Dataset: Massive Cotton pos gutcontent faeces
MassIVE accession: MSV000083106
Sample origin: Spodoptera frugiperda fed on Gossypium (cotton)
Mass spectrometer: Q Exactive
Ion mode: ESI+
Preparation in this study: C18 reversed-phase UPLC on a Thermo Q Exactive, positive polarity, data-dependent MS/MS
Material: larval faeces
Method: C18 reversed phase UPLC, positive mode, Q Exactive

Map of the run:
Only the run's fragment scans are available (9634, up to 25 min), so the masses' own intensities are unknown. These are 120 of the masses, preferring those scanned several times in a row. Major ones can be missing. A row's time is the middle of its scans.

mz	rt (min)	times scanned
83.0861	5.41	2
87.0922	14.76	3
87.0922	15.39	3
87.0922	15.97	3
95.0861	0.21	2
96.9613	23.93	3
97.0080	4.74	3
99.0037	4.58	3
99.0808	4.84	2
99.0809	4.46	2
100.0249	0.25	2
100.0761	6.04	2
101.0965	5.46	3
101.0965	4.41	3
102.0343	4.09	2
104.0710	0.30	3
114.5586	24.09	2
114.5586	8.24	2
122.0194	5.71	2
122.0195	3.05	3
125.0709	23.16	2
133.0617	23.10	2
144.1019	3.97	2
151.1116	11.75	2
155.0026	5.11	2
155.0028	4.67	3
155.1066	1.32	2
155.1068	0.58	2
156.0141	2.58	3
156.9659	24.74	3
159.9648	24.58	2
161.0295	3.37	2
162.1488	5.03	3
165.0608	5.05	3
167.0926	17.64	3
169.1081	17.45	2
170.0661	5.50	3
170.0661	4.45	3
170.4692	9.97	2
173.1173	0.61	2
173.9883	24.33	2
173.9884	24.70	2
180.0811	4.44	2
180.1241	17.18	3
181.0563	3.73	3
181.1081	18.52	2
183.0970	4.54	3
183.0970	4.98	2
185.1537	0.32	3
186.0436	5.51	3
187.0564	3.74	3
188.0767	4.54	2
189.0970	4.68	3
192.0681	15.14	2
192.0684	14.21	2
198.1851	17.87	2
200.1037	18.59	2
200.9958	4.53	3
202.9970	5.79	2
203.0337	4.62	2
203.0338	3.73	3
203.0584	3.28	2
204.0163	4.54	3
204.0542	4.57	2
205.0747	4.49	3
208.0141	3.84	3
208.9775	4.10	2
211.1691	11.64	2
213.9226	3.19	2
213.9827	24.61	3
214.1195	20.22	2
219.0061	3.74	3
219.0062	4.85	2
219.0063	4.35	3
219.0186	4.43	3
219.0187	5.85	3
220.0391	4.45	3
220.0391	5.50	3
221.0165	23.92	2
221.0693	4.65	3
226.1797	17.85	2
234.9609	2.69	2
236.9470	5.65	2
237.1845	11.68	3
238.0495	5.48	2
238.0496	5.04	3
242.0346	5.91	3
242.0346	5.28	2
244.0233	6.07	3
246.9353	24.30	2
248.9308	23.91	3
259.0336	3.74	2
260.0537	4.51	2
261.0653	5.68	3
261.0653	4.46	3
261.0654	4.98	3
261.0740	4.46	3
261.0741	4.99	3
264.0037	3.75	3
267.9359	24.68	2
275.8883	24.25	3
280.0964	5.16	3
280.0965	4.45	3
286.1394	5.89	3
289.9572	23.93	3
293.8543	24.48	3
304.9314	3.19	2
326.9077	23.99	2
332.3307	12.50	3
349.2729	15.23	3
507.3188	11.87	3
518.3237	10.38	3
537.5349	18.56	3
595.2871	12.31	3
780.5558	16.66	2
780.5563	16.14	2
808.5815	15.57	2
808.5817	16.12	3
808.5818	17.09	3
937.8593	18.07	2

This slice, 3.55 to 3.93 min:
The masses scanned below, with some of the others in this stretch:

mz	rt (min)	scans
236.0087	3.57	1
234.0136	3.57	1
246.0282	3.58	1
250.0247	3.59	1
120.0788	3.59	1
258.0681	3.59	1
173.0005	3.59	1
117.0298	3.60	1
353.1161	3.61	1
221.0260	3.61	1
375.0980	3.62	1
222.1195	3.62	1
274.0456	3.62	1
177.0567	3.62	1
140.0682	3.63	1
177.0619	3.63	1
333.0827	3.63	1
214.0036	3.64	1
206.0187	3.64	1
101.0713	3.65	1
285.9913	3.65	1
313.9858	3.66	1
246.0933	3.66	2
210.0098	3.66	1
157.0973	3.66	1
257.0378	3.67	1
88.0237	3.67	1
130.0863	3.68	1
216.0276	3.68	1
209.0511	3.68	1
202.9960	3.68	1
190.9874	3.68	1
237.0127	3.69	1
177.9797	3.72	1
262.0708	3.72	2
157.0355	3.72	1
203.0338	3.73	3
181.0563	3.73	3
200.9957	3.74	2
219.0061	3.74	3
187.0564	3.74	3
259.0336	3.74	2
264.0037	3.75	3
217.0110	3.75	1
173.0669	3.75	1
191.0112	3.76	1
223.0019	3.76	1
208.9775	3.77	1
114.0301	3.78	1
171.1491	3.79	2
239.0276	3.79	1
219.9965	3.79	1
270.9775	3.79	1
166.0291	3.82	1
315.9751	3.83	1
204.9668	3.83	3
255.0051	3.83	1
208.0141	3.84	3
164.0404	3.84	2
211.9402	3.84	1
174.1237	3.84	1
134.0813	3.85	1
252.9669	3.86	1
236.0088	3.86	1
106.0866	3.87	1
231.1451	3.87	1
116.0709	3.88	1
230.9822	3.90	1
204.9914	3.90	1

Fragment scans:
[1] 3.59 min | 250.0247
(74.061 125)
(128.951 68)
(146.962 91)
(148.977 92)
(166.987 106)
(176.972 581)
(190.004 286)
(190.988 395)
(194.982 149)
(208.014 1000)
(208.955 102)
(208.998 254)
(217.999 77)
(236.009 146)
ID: Reads as inorganic or metal-containing ion. Estimated probability 0.80.

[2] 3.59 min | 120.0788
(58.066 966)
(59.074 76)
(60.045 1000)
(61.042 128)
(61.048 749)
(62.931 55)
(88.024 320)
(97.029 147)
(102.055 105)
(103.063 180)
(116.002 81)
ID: By mass alone: 60.045 C2H6NO+, 58.066 C3H8N+. Formula: undetermined. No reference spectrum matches.

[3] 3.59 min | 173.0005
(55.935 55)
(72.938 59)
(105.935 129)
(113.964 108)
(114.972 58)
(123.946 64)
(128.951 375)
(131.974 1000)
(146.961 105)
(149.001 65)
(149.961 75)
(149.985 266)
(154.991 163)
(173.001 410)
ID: Reads as inorganic or metal-containing ion. Estimated probability 0.80.

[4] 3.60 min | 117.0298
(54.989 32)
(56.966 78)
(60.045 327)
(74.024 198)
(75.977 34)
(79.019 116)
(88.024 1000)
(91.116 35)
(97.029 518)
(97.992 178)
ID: Mass differences fit HNCO to 74.024. Best ion formula, uncertain: C3H5N2O3+. May be an in-source fragment. Some main peaks are unassigned, so the spectrum may be mixed.

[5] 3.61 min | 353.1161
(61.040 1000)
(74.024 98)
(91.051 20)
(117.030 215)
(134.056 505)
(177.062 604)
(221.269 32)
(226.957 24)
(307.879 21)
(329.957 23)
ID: Ion formula C8H17N8O8+; adduct and structure open. Estimated probability 0.98.

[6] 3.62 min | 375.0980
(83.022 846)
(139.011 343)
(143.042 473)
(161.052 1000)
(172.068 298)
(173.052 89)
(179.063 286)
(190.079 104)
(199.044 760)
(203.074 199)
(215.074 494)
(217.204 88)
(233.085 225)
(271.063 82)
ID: Ion formula C8H16N8NaO8+; adduct and structure open. A better scan would help confirm this. Estimated probability 0.94.

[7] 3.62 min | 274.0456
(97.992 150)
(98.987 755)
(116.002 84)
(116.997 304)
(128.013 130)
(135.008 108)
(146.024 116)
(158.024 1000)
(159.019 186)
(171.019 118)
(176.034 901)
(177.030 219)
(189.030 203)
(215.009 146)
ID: Best ion formula, uncertain: C12H8N3O5+. Estimated probability 0.60.

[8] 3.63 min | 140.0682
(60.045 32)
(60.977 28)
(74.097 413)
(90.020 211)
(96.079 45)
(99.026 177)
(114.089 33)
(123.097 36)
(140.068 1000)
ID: Reads as inorganic or metal-containing ion. A better scan would help confirm this. Estimated probability 0.74.

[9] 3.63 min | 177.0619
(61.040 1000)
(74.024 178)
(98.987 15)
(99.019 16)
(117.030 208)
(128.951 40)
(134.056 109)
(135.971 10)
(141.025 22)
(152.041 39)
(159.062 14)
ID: Best structure, with high confidence: Allantoic acid, NC(=O)NC(NC(N)=O)C(=O)O (C4H8N4O4, [M+H]+). Estimated probability 0.90. Class: Carboxylic acids and derivatives.
Structure candidates for C4H8N4O4 [M+H]+, most likely first: Allantoic acid, NC(=O)NC(NC(N)=O)C(=O)O: 0.90; other: 0.10

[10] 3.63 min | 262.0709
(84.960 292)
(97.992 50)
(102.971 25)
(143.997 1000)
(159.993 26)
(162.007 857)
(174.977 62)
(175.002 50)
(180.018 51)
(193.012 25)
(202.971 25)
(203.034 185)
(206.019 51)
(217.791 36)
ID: Likely calcium adduct ion: CaC7H16N3O5+. Estimated probability 0.53.

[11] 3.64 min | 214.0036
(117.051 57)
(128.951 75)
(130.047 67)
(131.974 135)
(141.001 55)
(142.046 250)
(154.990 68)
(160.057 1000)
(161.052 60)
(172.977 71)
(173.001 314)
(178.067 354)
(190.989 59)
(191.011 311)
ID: Reads as inorganic or metal-containing ion. A better scan would help confirm this. Estimated probability 0.78.

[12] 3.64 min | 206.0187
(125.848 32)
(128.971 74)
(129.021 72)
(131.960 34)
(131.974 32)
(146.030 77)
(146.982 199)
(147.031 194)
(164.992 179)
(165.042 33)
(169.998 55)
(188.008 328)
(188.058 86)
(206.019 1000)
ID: Mass differences fit H2O to 188.008, 2 H2O to 169.998. Fragments: 188.008 C4H8NNaO4P+, 146.982 C2H5NaO4P+. Best ion formula, uncertain: C4H10NNaO5P+. Estimated probability 0.65.

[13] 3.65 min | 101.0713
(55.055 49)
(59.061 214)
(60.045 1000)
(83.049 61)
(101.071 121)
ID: Mass differences fit C2H2O to 59.061. Assigned product ions: 60.045 C2H6NO+, 59.061 C2H7N2+. Best ion formula, uncertain: C4H9N2O+. Estimated probability 0.69.

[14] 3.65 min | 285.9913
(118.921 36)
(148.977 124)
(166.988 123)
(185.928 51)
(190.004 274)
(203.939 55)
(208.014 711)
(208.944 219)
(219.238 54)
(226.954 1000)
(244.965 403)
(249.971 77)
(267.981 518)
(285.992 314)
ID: Reads as inorganic or metal-containing ion. Estimated probability 0.80.

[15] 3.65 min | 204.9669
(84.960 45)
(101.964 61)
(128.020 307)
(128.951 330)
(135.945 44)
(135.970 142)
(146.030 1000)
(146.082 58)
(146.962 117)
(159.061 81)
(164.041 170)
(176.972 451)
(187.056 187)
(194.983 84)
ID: Reads as inorganic or metal-containing ion. Estimated probability 0.80.

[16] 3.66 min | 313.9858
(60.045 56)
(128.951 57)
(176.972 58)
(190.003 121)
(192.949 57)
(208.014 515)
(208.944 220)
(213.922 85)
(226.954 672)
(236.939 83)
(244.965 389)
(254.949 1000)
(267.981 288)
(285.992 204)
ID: Reads as inorganic or metal-containing ion. Estimated probability 0.80.

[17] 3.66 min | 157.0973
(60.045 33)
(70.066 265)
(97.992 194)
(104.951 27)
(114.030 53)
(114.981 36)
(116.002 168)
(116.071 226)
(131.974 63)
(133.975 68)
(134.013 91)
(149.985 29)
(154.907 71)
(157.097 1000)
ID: Fragment formulas: 116.071 C5H10NO2+, 70.066 C4H8N+, 60.045 C2H6NO+. Ion formula C7H13N2O2+; adduct and structure open.

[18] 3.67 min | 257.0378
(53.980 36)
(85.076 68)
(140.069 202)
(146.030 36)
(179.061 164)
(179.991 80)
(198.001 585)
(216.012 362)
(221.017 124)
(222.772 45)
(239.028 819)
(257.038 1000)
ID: Mass differences fit H2O to 239.028, 2 H2O to 221.017. Tentative formulas, best first: C13H9N2O2S+ 0.63; C7H10N2NaO7+ 0.36. The first would be C13H8N2O2S as [M+H]+. Assuming C13H9N2O2S+: assigned ions: 239.028 C13H7N2OS+, 216.012 C11H6NO2S+. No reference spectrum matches.

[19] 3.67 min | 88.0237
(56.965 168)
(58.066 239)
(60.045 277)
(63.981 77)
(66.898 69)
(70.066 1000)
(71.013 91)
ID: Formula: undetermined. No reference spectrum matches.

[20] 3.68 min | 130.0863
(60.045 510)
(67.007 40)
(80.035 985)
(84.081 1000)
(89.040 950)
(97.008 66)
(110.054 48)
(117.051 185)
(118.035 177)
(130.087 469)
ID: Mass differences fit CH2O2 to 84.081. Fragment formulas: 84.081 C5H10N+, 60.045 C2H6NO+. C6H12NO2+; most likely C6H11NO2 as [M+H]+. No structure assigned. Some main peaks are unassigned, so the spectrum may be mixed.

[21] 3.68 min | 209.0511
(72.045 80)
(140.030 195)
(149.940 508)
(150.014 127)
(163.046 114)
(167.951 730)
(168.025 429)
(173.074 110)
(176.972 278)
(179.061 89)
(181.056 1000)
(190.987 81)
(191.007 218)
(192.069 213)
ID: Mass differences fit CO to 181.056, HCl to 173.074, CH2O2 to 163.046. Formula: undetermined. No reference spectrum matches.

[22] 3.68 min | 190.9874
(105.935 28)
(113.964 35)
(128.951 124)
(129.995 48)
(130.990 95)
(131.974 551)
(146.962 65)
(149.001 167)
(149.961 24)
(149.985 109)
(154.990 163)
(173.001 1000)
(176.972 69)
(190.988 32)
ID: Reads as inorganic or metal-containing ion. Estimated probability 0.80.

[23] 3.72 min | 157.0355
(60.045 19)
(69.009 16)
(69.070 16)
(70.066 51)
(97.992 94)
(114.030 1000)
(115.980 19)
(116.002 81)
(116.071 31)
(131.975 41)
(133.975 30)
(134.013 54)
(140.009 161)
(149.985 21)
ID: Fragments: 140.009 C4H2N3O3+, 114.030 C3H4N3O2+. C4H5N4O3+; most likely C4H4N4O3 as [M+H]+. No structure assigned. Estimated probability 0.98.
Structure candidates for C4H4N4O3 [M+H]+, most likely first: (5-hydroxy-2-oxoimidazol-4-yl)urea, NC(=O)NC1=NC(=O)NC1=O: 0.17; other: 0.83

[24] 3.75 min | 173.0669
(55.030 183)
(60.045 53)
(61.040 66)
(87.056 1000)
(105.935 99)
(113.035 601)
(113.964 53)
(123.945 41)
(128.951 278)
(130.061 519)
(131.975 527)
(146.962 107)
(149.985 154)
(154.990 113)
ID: C5H9N4O3+; most likely C5H8N4O3 as [M+H]+. No structure assigned. Estimated probability 0.94.

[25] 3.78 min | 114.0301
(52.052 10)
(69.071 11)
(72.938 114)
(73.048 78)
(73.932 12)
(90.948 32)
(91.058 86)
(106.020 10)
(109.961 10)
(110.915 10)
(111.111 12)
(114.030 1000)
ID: Best ion formula, uncertain: C3H4N3O2+. May be an in-source fragment.

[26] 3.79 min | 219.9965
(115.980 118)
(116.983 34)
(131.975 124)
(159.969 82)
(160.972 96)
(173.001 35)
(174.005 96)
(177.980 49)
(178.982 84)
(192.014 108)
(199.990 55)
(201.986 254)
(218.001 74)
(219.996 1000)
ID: Mass differences fit H2O to 201.986, HF to 199.990. Formula: undetermined. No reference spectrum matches.

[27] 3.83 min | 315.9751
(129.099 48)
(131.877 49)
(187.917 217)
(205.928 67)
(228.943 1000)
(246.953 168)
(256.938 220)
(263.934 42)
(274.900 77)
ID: Reads as inorganic or metal-containing ion. Estimated probability 0.80.

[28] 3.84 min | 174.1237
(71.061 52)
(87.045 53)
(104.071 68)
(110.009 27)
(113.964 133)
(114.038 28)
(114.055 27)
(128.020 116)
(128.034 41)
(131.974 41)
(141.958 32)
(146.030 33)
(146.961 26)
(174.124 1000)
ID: Best ion formula, uncertain: C7H16N3O2+. The call may need more than this one scan.

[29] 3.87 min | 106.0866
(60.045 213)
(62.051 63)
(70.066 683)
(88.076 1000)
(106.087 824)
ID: Ion formula C4H12NO2+; adduct and structure open. Estimated probability 1.00. Class: Organonitrogen compounds. May be an in-source fragment.

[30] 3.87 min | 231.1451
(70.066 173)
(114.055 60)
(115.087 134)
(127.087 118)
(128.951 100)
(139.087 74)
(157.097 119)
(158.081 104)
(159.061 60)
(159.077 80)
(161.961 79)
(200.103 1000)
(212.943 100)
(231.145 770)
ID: Mass differences fit CH5N to 200.103. Assigned product ions: 200.103 C8H14N3O3+, 157.097 C7H13N2O2+, 115.087 C5H11N2O+, 70.066 C4H8N+. Best ion formula, uncertain: C9H19N4O3+. Estimated probability 0.60.

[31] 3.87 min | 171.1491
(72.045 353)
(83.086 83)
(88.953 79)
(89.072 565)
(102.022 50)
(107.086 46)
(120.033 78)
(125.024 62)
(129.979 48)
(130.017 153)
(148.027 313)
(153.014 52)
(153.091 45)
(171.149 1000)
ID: C9H19N2O+; most likely C9H18N2O as [M+H]+. No structure assigned. Estimated probability 0.95.

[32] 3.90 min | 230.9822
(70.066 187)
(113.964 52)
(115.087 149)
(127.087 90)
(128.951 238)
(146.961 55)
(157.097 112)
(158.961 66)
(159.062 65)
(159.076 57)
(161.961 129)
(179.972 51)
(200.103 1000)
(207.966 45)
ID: Formula: undetermined. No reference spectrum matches.

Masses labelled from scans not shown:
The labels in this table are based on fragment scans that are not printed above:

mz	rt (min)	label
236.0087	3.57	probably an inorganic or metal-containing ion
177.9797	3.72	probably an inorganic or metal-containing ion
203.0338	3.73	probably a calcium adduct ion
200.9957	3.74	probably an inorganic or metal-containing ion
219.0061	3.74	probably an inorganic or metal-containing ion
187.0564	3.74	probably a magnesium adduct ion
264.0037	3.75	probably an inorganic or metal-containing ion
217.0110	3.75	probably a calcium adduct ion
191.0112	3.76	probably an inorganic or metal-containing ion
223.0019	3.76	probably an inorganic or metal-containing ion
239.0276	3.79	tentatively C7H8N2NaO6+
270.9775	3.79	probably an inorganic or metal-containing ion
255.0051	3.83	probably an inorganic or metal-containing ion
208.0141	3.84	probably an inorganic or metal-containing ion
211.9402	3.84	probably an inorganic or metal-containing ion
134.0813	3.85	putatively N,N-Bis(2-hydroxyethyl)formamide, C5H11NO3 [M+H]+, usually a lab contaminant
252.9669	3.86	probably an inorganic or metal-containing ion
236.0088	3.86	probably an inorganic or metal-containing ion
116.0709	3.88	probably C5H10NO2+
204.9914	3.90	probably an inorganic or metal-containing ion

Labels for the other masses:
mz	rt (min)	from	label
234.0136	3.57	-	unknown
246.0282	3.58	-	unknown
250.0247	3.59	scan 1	probably an inorganic or metal-containing ion
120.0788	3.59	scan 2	unknown
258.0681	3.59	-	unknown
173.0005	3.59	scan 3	probably an inorganic or metal-containing ion
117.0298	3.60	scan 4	tentatively C3H5N2O3+ (the spectrum may be mixed)
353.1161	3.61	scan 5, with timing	probably [2M+H]+ of the molecule that gives 177.0619 (Allantoic acid)
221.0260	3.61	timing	probably [M+2Na-H]+ of the molecule that gives 177.0619 (Allantoic acid)
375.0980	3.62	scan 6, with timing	probably [2M+Na]+ of the molecule that gives 177.0619 (Allantoic acid)
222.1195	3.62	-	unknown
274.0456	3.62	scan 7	tentatively C12H8N3O5+
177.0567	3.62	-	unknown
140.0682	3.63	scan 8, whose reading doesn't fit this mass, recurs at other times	unknown (perhaps background, or a peak's tail)
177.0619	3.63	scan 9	Allantoic acid, C4H8N4O4 [M+H]+
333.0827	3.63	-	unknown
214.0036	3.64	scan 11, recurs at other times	probably an inorganic or metal-containing ion (perhaps background, or a peak's tail)
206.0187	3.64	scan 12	tentatively C4H10NNaO5P+
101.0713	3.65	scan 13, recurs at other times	tentatively C4H9N2O+ (perhaps background, or a peak's tail)
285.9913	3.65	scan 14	probably an inorganic or metal-containing ion
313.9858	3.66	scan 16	probably an inorganic or metal-containing ion
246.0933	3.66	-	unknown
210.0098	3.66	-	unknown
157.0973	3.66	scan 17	probably C7H13N2O2+
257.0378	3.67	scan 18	unknown
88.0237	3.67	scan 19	unknown
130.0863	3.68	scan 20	probably C6H11NO2 [M+H]+ (the spectrum may be mixed)
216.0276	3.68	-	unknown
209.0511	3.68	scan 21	unknown
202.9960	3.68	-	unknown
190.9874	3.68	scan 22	probably an inorganic or metal-containing ion
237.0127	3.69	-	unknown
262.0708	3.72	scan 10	probably a calcium adduct ion
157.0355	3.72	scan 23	probably C4H4N4O3 [M+H]+
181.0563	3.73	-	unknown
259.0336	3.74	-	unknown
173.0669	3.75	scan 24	probably C5H8N4O3 [M+H]+
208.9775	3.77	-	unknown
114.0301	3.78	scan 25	tentatively C3H4N3O2+
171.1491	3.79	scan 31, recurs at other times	probably C9H18N2O [M+H]+ (perhaps background, or a peak's tail)
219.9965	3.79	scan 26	unknown
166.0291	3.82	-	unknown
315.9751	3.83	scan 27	probably an inorganic or metal-containing ion
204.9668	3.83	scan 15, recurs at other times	probably an inorganic or metal-containing ion (perhaps background, or a peak's tail)
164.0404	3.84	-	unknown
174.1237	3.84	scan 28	tentatively C7H16N3O2+
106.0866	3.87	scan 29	C4H12NO2+
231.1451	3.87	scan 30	tentatively C9H19N4O3+
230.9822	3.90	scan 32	unknown

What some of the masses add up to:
- At 3.63 min, 4 masses probably come from one molecule, Allantoic acid (C4H8N4O4): 177.0619 [M+H]+, 221.0260 [M+2Na-H]+, 353.1161 [2M+H]+ and 375.0980 [2M+Na]+.